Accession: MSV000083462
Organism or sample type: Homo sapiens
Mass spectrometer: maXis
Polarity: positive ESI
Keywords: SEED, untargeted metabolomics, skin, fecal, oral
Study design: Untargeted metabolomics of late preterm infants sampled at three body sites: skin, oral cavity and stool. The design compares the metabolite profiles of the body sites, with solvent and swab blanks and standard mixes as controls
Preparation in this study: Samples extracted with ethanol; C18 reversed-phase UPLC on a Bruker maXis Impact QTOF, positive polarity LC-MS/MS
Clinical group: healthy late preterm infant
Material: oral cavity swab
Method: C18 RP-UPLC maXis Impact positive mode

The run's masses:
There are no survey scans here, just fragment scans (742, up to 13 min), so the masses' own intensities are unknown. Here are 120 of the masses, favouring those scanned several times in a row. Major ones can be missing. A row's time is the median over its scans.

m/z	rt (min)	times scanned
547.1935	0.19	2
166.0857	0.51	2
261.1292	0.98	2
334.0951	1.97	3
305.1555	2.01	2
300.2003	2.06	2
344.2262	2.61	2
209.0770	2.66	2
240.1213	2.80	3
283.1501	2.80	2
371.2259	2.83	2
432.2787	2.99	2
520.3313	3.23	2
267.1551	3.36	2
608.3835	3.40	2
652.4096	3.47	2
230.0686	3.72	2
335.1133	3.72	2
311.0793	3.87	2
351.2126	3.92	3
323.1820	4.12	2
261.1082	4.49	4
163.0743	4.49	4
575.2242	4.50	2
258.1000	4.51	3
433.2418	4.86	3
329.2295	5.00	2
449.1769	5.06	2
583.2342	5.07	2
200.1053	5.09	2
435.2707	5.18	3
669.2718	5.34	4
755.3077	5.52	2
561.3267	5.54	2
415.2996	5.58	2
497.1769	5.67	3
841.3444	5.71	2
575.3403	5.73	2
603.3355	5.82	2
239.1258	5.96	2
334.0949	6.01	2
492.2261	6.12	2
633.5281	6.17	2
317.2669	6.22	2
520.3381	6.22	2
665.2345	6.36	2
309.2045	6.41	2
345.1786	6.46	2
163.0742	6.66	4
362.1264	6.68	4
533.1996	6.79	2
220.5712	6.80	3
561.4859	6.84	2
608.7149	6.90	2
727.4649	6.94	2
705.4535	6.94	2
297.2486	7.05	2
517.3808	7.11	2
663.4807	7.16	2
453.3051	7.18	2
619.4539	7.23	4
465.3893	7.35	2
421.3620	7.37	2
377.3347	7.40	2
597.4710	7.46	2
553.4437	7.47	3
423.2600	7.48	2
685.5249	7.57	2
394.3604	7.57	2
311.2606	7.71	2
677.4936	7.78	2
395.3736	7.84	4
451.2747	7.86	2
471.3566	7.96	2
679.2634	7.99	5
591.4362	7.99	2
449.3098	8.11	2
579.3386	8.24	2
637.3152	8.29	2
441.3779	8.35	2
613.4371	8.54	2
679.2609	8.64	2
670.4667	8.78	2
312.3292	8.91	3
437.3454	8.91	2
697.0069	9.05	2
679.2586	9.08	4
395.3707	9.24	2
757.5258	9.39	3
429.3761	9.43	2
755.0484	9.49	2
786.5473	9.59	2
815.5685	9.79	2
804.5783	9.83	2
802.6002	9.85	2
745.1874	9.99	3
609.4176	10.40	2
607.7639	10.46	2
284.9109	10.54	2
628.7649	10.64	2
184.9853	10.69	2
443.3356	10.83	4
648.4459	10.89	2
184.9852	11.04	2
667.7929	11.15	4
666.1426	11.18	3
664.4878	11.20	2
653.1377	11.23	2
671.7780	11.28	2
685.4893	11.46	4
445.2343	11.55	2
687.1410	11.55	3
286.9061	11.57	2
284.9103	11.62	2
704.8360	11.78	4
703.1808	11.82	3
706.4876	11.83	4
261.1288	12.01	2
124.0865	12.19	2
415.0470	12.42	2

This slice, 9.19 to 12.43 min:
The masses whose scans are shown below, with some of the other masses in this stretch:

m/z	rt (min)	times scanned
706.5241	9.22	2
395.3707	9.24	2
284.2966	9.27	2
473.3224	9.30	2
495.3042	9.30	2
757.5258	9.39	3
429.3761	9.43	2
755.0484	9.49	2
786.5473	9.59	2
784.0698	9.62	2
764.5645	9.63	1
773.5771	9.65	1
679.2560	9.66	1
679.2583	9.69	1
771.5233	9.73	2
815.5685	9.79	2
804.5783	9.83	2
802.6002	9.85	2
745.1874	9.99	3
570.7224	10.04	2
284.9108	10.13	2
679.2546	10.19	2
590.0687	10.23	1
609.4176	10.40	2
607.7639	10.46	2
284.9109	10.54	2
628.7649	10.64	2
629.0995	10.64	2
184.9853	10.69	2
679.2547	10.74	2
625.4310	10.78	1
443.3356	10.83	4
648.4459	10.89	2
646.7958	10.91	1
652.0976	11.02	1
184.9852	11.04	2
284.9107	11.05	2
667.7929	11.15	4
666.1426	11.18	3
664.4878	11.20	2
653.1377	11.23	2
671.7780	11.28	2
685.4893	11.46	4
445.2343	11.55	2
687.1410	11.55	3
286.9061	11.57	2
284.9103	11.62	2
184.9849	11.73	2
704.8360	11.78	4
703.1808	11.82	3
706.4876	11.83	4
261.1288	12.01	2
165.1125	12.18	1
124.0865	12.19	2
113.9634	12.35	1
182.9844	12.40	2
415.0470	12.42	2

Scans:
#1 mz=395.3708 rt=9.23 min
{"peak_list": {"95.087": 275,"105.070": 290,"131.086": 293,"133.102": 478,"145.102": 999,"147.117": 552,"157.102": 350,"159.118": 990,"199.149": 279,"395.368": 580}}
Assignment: Tentative composition C29H47+. (p = 0.88). Class: Steroids and steroid derivatives.
Chance of each structure:
0.19 Ikshusterol, CCC(CCC(C)C1CCC2C3C(O)C=C4CC(O)CCC4(C)C3CCC12C)C(C)C as [M+H-2H2O]+
0.04 Stigmast-4-ene-3,6-diol, CCC(CCC(C)C1CCC2C3CC(O)C4=CC(O)CCC4(C)C3CCC12C)C(C)C as [M+H-2H2O]+
0.04 CCC(CCC(C)C1CCC2C3C=CC4=CC=CCC4(C)C3CCC12C)C(C)C as [M+H]+
0.73 none of these
Peak assignments:
95.087: C7H11+
105.070: C8H9+
131.086: C10H11+
133.102: C10H13+
145.102: C11H13+
147.117: C11H15+
157.102: C12H13+
199.149: C15H19+ loss of C14H28
395.368: precursor

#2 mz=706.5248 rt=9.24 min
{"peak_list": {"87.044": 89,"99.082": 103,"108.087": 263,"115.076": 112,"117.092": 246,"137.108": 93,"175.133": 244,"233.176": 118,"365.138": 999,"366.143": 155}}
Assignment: By mass alone: 137.108 C8H13N2+, 87.044 C4H7O2+.

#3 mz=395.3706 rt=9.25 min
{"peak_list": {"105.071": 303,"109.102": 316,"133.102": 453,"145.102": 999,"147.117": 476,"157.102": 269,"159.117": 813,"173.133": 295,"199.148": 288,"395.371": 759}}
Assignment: By mass alone: 109.102 C8H13+. Tentative formulas, best first: C29H47+, score 0.21.

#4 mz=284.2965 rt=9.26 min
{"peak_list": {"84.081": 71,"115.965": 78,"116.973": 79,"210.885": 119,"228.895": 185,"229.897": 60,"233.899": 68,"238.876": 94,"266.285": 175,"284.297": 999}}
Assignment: Mass differences fit H2O to 266.285. By mass alone: 84.081 C5H10N+.

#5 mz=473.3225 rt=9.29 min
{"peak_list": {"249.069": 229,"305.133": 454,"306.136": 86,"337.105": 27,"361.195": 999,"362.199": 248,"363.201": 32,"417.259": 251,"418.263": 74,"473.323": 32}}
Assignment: Mass differences fit C4H8 to 417.259. Tentative formulas, best first: C24H45N2O7+, score 0.19.

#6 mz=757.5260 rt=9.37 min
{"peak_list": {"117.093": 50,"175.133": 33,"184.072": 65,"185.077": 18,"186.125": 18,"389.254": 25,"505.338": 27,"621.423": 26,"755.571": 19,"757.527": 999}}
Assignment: Tentative composition C42H75N2NaO6P+. This ion alone may not settle the call. (p = 0.87)

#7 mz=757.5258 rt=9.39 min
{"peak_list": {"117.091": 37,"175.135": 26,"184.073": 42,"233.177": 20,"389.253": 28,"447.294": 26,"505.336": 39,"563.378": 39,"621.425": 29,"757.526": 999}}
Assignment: Tentative composition C42H75N2NaO6P+. This ion alone may not settle the call. (p = 0.87).
Peak assignments:
117.091: C6H13O2+
757.526: precursor

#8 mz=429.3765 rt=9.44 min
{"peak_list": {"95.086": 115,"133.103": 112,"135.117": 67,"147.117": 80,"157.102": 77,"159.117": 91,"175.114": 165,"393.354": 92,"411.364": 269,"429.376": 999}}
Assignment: Ion C29H49O2+, likely [M+H]+ of C29H48O2; structure open. (p = 0.71). Class: Steroids and steroid derivatives.
Chance of each structure for C29H48O2 [M+H]+:
0.12 6alpha-hydroxystigmast-4-en-3-one, CCC(CCC(C)C1CCC2C3CC(O)C4=CC(=O)CCC4(C)C3CCC12C)C(C)C
0.08 CCC(CCC(C)C1CCC2C3C(=O)C=C4CC(O)CCC4(C)C3CCC12C)C(C)C
0.80 none of these
Peak assignments:
95.086: C7H11+
135.117: C10H15+
147.117: C11H15+
157.102: C12H13+
159.117: C12H15+
393.354: C29H45+ loss of 2 H2O
411.364: C29H47O+ loss of H2O
429.376: precursor

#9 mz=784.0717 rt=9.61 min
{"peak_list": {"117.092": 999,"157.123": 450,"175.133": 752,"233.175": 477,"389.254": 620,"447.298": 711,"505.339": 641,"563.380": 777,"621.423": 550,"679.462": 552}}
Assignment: By mass alone: 157.123 C9H17O2+, 117.092 C6H13O2+.

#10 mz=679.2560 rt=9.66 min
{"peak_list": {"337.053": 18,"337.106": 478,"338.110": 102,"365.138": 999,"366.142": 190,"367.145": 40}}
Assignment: Tentative formulas, best first: C33H43O15+, score 0.20; C40H39O10+, score 0.12.

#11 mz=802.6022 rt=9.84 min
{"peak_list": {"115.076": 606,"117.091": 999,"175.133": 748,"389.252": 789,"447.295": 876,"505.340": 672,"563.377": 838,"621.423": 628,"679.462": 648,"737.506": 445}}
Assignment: No confident match or formula.

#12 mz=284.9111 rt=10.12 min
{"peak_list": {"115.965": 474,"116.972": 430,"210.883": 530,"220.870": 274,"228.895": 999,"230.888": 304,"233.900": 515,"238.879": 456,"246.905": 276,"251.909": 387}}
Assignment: Likely inorganic or metal-containing ion. (p = 0.80)

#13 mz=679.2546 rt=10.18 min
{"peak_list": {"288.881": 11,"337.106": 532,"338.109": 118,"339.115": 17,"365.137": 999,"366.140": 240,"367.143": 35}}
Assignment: Tentative formulas, best first: C33H43O15+, score 0.17; C40H39O10+, score 0.12.

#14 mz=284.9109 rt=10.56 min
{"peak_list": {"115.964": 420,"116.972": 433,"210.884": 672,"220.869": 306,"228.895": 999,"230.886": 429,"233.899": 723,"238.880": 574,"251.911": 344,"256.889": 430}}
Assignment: Likely inorganic or metal-containing ion. (p = 0.80)

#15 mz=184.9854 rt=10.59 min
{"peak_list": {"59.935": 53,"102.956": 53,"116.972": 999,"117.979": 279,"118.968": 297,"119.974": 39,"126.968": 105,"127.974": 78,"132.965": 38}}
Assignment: Likely inorganic or metal-containing ion. (p = 0.80)

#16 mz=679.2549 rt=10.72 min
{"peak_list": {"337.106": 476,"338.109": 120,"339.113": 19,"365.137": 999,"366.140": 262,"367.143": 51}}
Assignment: Tentative formulas, best first: C40H39O10+, score 0.17.

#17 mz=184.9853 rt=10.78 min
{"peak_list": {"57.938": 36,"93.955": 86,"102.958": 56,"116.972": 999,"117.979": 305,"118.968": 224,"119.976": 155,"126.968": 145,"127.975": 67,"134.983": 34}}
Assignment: Likely inorganic or metal-containing ion. (p = 0.80)

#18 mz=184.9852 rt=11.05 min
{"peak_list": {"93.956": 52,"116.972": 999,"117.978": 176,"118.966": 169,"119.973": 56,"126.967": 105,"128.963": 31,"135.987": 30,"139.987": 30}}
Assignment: Likely inorganic or metal-containing ion. (p = 0.80)

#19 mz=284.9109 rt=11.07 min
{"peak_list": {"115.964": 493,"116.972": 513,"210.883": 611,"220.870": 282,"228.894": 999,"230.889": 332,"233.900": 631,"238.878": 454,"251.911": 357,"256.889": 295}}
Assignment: Likely inorganic or metal-containing ion. (p = 0.80)

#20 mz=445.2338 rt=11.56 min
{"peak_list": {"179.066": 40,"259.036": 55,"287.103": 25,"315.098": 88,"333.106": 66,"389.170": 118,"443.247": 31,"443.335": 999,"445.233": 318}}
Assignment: Tentative composition C20H39NaO7P+. Some main peaks are unassigned, so the spectrum may be mixed.

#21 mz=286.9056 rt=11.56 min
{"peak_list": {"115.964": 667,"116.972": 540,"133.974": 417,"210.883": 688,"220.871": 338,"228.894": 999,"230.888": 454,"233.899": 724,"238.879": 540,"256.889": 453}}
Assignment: Likely inorganic or metal-containing ion. (p = 0.80)

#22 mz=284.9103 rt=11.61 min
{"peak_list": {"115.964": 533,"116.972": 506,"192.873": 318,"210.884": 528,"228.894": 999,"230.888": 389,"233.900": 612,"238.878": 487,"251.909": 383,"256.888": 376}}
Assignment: Likely inorganic or metal-containing ion. (p = 0.80)

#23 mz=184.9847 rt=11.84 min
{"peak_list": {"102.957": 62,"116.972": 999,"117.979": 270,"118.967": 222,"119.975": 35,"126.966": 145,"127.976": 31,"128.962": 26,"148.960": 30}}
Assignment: Likely inorganic or metal-containing ion. (p = 0.80)

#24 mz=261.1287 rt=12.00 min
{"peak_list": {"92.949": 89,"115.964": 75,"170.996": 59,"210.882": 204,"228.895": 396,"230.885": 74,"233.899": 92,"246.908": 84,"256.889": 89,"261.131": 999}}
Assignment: Likely inorganic or metal-containing ion. (p = 0.80)

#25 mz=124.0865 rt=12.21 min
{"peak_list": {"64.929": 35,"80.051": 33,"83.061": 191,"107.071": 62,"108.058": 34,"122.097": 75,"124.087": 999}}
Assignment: Composition C6H10N3+; not identified further.

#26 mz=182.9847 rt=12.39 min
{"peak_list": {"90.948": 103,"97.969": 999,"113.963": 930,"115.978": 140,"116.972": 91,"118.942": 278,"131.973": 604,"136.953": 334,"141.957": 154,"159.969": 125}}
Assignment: Likely inorganic or metal-containing ion. (p = 0.80)

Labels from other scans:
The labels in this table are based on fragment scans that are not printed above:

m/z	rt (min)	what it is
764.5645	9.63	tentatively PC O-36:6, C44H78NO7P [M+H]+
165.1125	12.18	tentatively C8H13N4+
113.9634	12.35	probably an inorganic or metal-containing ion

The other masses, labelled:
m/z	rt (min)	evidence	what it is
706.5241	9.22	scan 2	no label
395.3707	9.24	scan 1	tentatively C29H47+
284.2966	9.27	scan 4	no label
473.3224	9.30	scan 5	no label
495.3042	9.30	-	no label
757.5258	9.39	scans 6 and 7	tentatively C42H75N2NaO6P+
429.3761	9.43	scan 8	probably C29H48O2 [M+H]+
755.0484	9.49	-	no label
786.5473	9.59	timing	probably [M+Na]+ of the molecule that gives 764.5645 (tentatively PC O-36:6)
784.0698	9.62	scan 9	no label
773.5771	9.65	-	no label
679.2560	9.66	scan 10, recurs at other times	no label (perhaps background, or a peak's tail)
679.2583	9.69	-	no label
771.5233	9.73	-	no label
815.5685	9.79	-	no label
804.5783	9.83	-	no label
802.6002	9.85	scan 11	no label
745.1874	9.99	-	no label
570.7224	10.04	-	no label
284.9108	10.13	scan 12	probably an inorganic or metal-containing ion
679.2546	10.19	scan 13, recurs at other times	no label (perhaps background, or a peak's tail)
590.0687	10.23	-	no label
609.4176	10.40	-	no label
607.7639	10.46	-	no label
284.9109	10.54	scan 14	probably an inorganic or metal-containing ion
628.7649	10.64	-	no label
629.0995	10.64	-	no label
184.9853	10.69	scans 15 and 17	probably an inorganic or metal-containing ion
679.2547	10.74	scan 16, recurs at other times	no label (perhaps background, or a peak's tail)
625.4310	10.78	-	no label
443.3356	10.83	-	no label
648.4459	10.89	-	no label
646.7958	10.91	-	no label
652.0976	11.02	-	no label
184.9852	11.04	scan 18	probably an inorganic or metal-containing ion
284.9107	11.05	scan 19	probably an inorganic or metal-containing ion
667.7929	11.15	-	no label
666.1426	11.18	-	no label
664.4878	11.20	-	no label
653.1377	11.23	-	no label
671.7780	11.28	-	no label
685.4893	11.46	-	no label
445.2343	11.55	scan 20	tentatively C20H39NaO7P+ (the spectrum may be mixed)
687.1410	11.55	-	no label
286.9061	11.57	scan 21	probably an inorganic or metal-containing ion
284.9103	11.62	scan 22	probably an inorganic or metal-containing ion
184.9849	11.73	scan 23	probably an inorganic or metal-containing ion
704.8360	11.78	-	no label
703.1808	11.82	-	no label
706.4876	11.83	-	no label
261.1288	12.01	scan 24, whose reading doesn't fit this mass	no label
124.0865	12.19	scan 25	probably C6H10N3+
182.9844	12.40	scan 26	probably an inorganic or metal-containing ion
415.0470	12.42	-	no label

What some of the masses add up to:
- At 9.63 min, 2 masses probably come from one molecule, tentatively PC O-36:6 (C44H78NO7P): 764.5645 [M+H]+ and 786.5473 [M+Na]+.